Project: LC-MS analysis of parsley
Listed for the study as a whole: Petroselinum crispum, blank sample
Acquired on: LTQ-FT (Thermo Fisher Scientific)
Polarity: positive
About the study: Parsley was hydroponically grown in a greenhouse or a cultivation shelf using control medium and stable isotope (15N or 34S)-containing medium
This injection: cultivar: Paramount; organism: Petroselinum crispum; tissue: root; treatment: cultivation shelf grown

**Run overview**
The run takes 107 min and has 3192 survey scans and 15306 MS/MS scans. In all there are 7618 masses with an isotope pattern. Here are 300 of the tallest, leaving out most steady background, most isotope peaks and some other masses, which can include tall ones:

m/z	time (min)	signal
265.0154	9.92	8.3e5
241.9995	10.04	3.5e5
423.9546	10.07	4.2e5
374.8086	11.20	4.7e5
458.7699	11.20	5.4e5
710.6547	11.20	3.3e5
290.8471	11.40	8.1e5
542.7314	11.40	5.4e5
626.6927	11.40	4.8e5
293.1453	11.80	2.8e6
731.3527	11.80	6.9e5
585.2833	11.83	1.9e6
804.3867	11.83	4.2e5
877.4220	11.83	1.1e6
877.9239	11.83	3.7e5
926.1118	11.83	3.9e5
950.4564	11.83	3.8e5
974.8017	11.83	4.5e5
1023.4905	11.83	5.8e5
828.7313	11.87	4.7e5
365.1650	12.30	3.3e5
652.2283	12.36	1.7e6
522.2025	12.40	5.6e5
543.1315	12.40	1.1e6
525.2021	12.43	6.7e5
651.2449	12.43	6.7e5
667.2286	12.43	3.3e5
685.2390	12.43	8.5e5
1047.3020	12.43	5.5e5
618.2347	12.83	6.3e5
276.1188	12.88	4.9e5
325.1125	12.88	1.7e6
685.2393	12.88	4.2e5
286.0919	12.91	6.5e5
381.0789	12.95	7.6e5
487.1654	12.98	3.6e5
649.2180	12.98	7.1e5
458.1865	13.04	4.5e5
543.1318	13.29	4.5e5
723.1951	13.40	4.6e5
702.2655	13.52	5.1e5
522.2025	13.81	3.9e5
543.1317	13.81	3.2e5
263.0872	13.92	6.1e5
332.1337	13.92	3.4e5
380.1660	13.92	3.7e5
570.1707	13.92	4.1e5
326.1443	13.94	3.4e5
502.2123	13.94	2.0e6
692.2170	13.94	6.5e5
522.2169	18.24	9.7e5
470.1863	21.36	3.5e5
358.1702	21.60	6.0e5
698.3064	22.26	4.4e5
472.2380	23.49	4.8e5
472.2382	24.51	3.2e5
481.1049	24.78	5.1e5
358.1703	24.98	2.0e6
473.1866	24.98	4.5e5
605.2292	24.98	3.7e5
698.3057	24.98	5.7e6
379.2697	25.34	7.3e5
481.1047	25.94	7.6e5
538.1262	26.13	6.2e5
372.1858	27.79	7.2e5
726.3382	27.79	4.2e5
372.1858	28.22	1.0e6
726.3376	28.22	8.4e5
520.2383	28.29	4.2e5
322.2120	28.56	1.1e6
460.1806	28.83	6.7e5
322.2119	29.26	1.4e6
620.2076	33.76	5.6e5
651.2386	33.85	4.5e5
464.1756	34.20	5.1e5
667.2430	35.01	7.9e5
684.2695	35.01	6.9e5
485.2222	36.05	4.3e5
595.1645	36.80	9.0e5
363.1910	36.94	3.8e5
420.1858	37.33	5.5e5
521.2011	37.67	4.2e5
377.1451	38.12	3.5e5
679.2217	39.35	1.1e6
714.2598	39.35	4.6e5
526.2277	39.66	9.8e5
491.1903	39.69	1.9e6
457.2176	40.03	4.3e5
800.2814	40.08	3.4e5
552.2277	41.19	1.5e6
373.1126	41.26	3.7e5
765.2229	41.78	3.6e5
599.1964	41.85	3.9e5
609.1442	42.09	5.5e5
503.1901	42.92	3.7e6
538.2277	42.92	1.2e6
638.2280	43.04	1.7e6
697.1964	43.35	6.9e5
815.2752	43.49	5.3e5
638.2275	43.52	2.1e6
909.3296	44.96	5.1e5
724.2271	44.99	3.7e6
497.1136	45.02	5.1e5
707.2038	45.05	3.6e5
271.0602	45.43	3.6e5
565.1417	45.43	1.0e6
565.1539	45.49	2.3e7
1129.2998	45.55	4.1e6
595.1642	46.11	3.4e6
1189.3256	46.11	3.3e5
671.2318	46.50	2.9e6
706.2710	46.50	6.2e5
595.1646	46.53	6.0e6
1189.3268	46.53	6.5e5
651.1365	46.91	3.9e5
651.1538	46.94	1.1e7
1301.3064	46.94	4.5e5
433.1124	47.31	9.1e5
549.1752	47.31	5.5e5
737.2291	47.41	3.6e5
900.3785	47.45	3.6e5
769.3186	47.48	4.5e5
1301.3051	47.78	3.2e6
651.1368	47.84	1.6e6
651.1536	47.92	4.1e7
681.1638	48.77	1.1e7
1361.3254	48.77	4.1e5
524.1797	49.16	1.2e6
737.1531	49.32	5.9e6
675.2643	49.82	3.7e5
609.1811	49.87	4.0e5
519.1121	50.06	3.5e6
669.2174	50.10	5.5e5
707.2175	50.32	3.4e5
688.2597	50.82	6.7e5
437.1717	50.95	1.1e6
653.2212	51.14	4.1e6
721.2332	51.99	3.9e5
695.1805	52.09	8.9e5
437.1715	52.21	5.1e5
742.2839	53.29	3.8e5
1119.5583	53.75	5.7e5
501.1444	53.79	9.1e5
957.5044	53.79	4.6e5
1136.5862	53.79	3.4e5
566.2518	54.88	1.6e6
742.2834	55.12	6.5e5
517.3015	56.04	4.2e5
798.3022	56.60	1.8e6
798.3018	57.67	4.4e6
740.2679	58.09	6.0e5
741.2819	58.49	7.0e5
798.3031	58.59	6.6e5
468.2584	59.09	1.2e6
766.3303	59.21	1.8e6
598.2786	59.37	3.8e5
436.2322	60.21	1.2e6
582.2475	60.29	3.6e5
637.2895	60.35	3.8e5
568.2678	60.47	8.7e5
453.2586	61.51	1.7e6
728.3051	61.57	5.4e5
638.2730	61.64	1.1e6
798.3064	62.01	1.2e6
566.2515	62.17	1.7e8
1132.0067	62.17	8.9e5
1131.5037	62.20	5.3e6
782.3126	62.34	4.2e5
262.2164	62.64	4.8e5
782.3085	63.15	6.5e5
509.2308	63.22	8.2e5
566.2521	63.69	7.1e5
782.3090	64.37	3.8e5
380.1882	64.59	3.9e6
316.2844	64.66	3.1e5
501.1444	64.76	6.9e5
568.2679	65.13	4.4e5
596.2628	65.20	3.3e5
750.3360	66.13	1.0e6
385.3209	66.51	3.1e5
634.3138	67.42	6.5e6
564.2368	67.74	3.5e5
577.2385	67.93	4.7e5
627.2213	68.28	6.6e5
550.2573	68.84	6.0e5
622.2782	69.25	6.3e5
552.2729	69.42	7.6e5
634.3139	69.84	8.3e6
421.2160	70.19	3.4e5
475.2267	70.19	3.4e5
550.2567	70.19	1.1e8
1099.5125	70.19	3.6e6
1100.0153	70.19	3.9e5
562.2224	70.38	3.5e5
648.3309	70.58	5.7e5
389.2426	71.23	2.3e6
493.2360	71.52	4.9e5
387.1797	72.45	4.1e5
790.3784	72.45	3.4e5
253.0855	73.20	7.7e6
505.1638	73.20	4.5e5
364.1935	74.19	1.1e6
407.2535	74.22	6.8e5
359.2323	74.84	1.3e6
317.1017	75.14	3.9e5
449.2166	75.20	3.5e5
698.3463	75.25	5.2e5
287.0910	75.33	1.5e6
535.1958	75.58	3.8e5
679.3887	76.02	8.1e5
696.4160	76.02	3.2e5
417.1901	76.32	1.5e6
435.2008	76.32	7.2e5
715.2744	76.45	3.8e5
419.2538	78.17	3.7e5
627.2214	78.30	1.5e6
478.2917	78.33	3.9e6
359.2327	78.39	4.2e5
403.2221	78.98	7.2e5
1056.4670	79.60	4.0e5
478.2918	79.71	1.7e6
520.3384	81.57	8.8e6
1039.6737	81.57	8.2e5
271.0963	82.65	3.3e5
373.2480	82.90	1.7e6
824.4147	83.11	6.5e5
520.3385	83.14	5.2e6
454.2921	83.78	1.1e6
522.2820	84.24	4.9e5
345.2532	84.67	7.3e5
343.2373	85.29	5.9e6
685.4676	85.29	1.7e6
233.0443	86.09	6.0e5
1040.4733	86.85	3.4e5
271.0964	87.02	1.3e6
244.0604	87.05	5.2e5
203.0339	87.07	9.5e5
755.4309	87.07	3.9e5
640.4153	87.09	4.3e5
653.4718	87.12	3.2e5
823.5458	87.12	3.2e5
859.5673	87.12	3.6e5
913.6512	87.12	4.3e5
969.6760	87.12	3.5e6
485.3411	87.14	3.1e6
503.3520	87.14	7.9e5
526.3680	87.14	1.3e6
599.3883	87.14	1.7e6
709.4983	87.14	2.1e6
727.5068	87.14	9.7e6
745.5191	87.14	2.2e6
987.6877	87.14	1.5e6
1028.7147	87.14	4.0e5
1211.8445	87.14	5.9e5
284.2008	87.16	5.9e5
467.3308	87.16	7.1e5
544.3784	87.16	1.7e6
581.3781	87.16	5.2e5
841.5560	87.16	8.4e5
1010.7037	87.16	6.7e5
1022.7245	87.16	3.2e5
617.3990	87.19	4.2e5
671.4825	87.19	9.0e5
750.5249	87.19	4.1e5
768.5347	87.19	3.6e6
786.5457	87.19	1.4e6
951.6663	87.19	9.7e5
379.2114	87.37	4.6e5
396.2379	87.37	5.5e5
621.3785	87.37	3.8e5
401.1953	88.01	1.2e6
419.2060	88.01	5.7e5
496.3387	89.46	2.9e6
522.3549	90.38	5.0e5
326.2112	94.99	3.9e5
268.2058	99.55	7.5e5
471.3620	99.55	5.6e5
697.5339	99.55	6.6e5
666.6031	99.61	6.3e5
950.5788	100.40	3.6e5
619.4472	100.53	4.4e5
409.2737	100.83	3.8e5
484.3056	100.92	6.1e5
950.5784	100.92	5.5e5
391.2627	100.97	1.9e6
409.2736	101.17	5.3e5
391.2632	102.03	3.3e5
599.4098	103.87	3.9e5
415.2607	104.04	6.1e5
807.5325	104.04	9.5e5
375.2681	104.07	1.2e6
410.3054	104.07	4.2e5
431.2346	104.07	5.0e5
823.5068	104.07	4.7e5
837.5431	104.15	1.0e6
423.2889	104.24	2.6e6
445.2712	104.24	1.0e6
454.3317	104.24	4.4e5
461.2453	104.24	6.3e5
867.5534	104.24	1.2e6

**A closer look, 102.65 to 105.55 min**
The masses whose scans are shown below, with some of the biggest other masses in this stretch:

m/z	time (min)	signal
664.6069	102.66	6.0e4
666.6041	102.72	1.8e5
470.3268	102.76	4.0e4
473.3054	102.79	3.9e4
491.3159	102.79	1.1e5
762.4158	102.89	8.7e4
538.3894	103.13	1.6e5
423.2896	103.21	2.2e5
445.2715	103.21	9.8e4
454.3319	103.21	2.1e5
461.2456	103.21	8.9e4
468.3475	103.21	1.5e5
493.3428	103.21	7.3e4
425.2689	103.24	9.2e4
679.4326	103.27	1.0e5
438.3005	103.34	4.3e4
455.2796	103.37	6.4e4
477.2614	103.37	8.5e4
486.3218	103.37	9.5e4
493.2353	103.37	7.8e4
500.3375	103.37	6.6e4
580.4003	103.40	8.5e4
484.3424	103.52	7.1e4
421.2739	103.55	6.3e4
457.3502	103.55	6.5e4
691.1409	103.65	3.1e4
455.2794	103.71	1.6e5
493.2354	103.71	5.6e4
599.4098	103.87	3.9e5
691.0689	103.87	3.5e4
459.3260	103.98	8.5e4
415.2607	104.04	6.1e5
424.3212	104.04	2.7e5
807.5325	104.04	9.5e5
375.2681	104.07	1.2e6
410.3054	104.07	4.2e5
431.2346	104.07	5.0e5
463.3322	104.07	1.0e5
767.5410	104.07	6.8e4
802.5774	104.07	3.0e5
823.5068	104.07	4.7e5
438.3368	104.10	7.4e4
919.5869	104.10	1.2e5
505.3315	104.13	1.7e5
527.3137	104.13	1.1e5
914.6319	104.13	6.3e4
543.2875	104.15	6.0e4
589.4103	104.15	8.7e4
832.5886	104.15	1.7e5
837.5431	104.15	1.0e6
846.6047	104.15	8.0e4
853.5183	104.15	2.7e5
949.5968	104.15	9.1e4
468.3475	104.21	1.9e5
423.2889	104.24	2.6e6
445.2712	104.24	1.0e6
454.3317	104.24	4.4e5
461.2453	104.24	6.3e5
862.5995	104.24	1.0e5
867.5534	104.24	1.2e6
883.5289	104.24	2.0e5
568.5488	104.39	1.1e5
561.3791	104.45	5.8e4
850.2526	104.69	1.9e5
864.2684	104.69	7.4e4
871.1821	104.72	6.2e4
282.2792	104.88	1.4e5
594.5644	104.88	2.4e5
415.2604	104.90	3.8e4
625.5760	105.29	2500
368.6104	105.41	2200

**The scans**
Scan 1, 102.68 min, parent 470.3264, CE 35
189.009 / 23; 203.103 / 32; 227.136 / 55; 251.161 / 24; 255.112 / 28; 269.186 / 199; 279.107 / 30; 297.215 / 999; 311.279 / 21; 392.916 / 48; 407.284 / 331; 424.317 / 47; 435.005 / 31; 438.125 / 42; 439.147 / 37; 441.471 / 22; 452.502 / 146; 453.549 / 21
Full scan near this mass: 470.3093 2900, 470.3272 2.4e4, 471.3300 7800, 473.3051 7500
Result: Ion formula probably C29H44NO4+. Some main peaks are unassigned, so the spectrum may be mixed.

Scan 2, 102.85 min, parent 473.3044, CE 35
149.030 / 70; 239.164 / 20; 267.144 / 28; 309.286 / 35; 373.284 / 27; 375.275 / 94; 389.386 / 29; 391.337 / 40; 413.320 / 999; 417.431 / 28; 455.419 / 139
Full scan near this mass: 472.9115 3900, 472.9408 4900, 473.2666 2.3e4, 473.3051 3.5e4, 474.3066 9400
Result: Ranked ion formulas (unconfirmed): C24H45N2O5S+, score 0.09. The spectrum may be mixed.

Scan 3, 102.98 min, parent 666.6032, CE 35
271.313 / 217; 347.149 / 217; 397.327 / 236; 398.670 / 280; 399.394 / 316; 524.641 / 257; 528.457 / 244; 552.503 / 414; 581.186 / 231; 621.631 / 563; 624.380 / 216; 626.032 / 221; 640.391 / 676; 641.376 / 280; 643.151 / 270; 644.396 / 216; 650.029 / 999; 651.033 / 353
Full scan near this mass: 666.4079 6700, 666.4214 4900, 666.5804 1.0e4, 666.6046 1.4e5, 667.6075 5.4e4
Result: Ion formula probably C41H80NO5+. This scan alone may not settle the call. Some main peaks are unassigned, so the spectrum may be mixed.

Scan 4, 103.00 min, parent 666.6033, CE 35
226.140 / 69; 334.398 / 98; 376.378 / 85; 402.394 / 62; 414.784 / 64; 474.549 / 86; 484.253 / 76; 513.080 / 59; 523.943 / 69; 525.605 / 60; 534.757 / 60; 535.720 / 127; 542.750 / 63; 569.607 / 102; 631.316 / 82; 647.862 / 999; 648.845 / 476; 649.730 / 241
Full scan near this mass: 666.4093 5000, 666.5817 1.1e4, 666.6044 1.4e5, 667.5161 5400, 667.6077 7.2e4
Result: Ion formula probably C41H80NO5+. This scan alone may not settle the call. Some main peaks are unassigned, so the spectrum may be mixed.

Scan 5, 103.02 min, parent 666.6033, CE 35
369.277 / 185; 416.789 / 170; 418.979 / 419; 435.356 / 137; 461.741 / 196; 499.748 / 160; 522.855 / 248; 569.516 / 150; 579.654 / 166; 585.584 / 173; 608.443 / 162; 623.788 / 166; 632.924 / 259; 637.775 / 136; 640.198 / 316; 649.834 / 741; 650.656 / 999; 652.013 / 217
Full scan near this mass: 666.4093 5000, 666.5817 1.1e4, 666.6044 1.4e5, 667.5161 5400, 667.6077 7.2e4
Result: Ion formula probably C41H80NO5+. This scan alone may not settle the call. Some main peaks are unassigned, so the spectrum may be mixed.

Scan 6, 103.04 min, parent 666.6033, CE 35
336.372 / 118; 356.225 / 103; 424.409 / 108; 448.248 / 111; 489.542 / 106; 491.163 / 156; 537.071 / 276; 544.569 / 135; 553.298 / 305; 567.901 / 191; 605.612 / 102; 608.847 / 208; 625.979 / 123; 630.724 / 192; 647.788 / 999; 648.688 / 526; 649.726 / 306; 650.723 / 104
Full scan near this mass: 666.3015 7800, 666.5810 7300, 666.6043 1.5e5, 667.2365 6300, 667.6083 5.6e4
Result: Ion formula probably C41H80NO5+. This scan alone may not settle the call. Some main peaks are unassigned, so the spectrum may be mixed.

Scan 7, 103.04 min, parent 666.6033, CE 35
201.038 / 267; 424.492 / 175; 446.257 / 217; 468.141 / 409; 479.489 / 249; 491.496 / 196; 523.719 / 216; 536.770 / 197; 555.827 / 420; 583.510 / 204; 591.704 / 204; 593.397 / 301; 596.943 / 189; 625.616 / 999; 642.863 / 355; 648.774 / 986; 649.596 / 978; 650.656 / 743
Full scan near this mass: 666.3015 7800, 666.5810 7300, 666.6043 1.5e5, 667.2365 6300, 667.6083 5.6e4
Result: Ion formula probably C41H80NO5+. This scan alone may not settle the call. Some main peaks are unassigned, so the spectrum may be mixed.

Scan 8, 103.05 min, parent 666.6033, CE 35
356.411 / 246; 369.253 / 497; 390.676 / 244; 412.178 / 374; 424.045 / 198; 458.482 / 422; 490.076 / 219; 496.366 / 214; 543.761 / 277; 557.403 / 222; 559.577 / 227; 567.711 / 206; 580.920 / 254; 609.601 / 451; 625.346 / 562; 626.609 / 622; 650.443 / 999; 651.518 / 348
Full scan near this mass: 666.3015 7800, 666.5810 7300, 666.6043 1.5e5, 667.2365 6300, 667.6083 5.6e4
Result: Ion formula probably C41H80NO5+. This scan alone may not settle the call. Some main peaks are unassigned, so the spectrum may be mixed.

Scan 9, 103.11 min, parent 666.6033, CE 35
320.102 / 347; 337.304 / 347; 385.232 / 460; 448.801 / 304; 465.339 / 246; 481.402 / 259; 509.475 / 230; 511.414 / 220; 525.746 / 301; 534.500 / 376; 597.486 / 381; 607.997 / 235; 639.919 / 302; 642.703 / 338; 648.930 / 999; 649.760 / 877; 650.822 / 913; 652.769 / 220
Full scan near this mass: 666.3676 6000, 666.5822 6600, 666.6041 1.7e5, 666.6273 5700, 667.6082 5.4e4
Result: Ion formula probably C41H80NO5+. This scan alone may not settle the call. Some main peaks are unassigned, so the spectrum may be mixed.

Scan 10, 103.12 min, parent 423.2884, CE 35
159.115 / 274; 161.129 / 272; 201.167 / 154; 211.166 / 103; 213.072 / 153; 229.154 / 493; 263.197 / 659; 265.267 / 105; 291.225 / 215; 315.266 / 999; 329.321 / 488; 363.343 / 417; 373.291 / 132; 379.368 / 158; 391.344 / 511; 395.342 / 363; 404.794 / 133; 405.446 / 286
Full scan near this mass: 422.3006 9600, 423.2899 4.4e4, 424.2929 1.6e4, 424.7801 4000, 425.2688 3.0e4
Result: Ion formula probably C28H39O3+. This scan alone may not settle the call. Some main peaks are unassigned, so the spectrum may be mixed.

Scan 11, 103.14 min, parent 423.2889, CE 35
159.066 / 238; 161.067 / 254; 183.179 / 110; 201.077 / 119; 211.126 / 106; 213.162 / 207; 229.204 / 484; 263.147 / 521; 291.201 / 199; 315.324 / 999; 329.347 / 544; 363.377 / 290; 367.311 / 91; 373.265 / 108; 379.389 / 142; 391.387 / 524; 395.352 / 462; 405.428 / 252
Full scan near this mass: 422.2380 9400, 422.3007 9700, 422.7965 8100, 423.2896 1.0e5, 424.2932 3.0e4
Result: Ion formula probably C28H39O3+. This scan alone may not settle the call. Some main peaks are unassigned, so the spectrum may be mixed.

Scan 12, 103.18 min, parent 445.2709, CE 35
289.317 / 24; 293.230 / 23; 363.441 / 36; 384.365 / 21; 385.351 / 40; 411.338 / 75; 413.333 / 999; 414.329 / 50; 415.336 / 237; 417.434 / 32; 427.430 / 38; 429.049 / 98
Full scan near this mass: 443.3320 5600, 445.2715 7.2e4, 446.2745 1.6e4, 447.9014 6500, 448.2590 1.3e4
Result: Appears at about the same time as scan 10, and the two masses fit one molecule, C28H38O3, as [M+H]+ there and [M+Na]+ here. The ion is then C28H38NaO3+.

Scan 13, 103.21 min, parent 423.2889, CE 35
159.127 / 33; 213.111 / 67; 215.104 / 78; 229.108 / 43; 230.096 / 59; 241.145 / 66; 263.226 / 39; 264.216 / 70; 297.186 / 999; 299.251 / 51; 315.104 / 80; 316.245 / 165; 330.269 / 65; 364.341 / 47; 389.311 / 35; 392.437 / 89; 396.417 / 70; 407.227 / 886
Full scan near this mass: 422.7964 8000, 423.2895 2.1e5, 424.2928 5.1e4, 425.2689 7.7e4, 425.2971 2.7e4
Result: Ion formula probably C28H39O3+. This scan alone may not settle the call. Some main peaks are unassigned, so the spectrum may be mixed.

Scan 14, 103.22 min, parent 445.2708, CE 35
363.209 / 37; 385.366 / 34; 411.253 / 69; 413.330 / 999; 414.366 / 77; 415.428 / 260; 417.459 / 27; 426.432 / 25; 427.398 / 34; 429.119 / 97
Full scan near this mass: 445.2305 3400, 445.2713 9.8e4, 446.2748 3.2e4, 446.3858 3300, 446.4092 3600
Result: Comes out with scan 10, and the two masses fit one molecule, C28H38O3, as [M+H]+ there and [M+Na]+ here. The ion is then C28H38NaO3+.

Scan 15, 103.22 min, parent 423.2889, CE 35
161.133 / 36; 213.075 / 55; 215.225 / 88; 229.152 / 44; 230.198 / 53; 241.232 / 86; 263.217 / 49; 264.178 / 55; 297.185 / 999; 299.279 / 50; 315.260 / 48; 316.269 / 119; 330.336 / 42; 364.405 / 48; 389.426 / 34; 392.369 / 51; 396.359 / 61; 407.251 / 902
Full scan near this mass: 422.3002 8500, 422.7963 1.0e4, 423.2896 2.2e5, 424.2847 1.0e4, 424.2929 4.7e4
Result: Ion formula probably C28H39O3+. Some main peaks are unassigned, so the spectrum may be mixed.

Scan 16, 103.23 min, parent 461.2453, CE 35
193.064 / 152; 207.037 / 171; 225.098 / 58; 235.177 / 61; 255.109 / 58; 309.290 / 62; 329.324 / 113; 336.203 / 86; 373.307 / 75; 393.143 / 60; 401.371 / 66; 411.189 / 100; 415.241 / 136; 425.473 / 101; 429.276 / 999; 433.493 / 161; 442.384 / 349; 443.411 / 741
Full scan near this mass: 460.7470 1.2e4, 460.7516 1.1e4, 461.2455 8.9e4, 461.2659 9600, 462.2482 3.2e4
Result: Comes out with scan 10, and together they fit one molecule, C28H38O3, as [M+H]+ there and [M+K]+ here. That would make the ion C28H38KO3+.

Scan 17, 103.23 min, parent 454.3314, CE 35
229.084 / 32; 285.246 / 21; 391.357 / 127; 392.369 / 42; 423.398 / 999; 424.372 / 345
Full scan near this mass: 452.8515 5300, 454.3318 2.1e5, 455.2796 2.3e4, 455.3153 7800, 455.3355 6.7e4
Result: Ion formula probably C29H44NO3+. Some main peaks are unassigned, so the spectrum may be mixed.

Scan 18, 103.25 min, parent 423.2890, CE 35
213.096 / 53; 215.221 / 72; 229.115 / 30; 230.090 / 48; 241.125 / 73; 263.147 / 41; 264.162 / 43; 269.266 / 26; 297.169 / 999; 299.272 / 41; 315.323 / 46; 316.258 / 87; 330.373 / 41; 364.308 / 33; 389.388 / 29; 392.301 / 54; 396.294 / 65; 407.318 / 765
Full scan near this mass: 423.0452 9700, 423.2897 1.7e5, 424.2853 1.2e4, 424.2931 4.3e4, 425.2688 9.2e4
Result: Ion formula probably C28H39O3+. This scan alone may not settle the call. Some main peaks are unassigned, so the spectrum may be mixed.

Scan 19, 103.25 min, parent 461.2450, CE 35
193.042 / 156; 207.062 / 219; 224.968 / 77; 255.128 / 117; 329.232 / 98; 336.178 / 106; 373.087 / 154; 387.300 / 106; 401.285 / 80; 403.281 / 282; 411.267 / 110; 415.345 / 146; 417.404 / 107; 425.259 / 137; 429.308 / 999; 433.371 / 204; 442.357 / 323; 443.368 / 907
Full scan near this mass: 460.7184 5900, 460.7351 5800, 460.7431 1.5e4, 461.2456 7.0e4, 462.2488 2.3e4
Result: Appears at about the same time as scan 10, and the two masses fit one molecule, C28H38O3, as [M+H]+ there and [M+K]+ here. The ion is then C28H38KO3+.

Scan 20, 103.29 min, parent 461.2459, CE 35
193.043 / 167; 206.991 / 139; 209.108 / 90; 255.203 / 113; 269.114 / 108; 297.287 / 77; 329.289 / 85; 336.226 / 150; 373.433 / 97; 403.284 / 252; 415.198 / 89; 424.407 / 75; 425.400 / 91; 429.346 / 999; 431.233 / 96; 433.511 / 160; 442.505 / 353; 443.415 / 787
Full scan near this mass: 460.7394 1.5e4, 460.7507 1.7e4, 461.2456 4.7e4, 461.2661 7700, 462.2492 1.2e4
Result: Comes out with scan 10, and the two masses fit one molecule, C28H38O3, as [M+H]+ there and [M+K]+ here. That would make the ion C28H38KO3+.

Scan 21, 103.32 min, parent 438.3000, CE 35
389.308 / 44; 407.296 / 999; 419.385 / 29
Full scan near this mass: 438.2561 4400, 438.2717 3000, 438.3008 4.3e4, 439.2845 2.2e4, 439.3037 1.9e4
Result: Ion formula probably C28H40NO3+.

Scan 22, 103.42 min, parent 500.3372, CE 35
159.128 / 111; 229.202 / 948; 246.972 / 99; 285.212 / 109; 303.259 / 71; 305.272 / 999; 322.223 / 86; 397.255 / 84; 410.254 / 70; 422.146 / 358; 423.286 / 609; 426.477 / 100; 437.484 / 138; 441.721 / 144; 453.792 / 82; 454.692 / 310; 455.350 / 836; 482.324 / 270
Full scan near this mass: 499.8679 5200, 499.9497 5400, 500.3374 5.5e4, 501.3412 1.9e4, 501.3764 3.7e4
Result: Ion formula probably C30H46NO5+.

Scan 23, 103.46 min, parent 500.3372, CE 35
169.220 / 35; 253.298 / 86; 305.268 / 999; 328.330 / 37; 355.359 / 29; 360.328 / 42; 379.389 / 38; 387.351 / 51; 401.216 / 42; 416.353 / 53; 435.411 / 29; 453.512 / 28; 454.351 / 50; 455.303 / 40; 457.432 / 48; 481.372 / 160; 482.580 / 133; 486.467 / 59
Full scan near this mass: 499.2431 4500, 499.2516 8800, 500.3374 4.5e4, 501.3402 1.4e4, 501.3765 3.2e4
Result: Ranked ion formulas (unconfirmed): C30H46NO5+, score 0.20.

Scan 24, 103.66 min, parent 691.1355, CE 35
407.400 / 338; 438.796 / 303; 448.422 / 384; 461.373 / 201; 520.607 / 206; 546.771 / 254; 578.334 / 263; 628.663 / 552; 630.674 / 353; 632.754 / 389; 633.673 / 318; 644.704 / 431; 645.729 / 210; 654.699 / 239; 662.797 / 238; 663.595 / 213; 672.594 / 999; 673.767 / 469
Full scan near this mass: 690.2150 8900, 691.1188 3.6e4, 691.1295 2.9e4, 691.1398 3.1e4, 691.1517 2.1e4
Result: Likely inorganic or metal-containing ion. The spectrum may be mixed.

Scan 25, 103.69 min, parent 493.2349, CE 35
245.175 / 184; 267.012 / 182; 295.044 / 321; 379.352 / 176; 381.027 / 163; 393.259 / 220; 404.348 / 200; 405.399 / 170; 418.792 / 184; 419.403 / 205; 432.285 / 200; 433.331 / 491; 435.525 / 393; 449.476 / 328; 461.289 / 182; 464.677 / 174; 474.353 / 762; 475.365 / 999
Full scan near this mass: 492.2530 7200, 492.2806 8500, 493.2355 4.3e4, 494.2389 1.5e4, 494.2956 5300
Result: Ion formula probably C29H29N6O2+. Some main peaks are unassigned, so the spectrum may be mixed.

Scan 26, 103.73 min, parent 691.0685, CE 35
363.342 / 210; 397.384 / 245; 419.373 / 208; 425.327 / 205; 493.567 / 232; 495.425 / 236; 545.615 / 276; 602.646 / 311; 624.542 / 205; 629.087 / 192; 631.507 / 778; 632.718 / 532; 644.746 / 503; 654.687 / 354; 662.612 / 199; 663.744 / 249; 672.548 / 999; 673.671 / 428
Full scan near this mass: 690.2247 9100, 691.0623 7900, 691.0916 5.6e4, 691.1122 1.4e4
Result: Likely inorganic or metal-containing ion. The spectrum may be mixed.

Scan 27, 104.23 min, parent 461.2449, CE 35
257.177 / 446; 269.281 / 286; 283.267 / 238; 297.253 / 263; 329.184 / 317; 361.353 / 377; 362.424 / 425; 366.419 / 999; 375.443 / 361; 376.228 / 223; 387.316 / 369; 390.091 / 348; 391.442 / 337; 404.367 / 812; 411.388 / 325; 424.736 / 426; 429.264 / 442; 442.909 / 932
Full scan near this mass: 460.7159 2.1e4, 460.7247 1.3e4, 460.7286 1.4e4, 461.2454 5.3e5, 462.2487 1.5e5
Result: Ion formula probably C28H38KO3+. Another ion of the same compound would help confirm this. Some main peaks are unassigned, so the spectrum may be mixed.

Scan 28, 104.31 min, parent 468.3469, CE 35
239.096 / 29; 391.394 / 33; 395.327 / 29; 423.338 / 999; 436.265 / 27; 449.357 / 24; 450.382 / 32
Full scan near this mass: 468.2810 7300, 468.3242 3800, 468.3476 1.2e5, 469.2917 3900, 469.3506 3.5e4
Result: Ion formula probably C30H46NO3+. This scan alone may not settle the call. Some main peaks are unassigned, so the spectrum may be mixed.

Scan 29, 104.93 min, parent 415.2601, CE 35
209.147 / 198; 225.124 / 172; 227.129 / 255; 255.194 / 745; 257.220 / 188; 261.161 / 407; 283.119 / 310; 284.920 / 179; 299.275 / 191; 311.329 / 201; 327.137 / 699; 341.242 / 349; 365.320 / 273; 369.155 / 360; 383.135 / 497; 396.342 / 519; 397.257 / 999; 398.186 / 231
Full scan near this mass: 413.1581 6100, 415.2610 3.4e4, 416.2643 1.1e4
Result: Ion formula probably C27H36NaO2+. Another ion of the same compound would help confirm this. Some main peaks are unassigned, so the spectrum may be mixed.

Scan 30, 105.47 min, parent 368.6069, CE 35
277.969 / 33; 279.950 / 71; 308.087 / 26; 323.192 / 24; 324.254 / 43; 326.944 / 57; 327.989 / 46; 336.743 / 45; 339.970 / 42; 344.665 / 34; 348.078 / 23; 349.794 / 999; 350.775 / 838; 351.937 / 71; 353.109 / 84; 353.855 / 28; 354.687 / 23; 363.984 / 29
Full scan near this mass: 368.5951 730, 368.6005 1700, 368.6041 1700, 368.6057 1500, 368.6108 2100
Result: Likely inorganic or metal-containing ion. The spectrum may be mixed.

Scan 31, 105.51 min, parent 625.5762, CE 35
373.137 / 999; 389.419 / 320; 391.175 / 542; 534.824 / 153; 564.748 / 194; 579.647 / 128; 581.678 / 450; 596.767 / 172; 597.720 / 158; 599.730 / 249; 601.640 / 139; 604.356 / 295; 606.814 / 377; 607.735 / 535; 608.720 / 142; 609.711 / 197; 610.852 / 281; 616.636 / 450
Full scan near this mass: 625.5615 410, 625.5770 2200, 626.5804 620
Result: Likely inorganic or metal-containing ion.

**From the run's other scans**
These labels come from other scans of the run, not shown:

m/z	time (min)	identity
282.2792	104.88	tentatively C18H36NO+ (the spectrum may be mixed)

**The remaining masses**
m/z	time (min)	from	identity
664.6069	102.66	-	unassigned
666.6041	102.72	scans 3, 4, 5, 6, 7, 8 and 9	tentatively C41H80NO5+ (the spectrum may be mixed)
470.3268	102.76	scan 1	tentatively C29H44NO4+ (the spectrum may be mixed)
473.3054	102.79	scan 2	unassigned
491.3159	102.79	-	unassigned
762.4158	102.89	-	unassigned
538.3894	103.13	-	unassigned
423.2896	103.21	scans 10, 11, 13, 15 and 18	tentatively C28H39O3+ (the spectrum may be mixed), which with 445.2715 and 461.2456 fits [M+H]+ of C28H38O3
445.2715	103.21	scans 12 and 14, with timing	probably [M+Na]+ of the molecule that gives 423.2896 (tentatively C28H38O3)
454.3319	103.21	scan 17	tentatively C29H44NO3+ (the spectrum may be mixed)
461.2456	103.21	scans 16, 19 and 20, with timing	probably [M+K]+ of the molecule that gives 423.2896 (tentatively C28H38O3)
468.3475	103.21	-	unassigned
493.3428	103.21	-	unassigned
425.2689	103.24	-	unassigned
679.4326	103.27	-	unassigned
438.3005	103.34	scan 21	tentatively C28H40NO3+
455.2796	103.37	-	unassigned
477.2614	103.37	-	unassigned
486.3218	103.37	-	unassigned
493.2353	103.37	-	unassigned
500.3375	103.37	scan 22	tentatively C30H46NO5+
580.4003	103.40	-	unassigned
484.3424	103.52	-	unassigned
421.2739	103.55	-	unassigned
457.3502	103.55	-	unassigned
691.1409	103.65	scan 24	probably an inorganic or metal-containing ion
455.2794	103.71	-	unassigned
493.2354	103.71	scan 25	tentatively C29H29N6O2+ (the spectrum may be mixed)
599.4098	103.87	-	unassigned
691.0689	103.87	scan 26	probably an inorganic or metal-containing ion
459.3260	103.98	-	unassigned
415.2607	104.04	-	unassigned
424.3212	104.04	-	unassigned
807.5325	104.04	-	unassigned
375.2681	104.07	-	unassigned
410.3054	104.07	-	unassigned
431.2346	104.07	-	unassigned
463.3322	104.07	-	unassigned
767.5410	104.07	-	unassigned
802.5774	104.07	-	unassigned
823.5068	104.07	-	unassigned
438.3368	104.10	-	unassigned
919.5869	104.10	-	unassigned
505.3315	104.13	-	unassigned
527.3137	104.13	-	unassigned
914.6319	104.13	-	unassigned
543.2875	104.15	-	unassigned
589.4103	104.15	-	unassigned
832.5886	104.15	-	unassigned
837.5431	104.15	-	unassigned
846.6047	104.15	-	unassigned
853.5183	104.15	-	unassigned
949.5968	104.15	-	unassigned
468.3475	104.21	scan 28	tentatively C30H46NO3+ (the spectrum may be mixed)
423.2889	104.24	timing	probably [M+H]+ of the molecule that gives 461.2453 (tentatively C28H38O3)
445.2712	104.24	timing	probably [M+Na]+ of the molecule that gives 461.2453 (tentatively C28H38O3)
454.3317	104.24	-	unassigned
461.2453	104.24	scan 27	tentatively C28H38KO3+ (the spectrum may be mixed), which with 423.2889, 445.2712, 862.5995 and 883.5289 fits [M+K]+ of C28H38O3
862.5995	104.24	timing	probably [2M+NH4]+ of the molecule that gives 461.2453 (tentatively C28H38O3)
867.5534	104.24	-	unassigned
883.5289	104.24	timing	probably [2M+K]+ of the molecule that gives 461.2453 (tentatively C28H38O3)
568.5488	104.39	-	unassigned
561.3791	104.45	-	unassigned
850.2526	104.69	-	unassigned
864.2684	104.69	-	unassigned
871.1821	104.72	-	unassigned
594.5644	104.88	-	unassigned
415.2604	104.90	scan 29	tentatively C27H36NaO2+ (the spectrum may be mixed)
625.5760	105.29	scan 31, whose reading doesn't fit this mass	unassigned
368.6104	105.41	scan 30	probably an inorganic or metal-containing ion

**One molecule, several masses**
- At 103.21 min, 3 masses probably come from one molecule, C28H38O3: 423.2896 [M+H]+, 445.2715 [M+Na]+ and 461.2456 [M+K]+.
- At 104.24 min, 5 masses probably come from one molecule, C28H38O3: 461.2453 [M+K]+, 423.2889 [M+H]+, 445.2712 [M+Na]+, 862.5995 [2M+NH4]+ and 883.5289 [2M+K]+.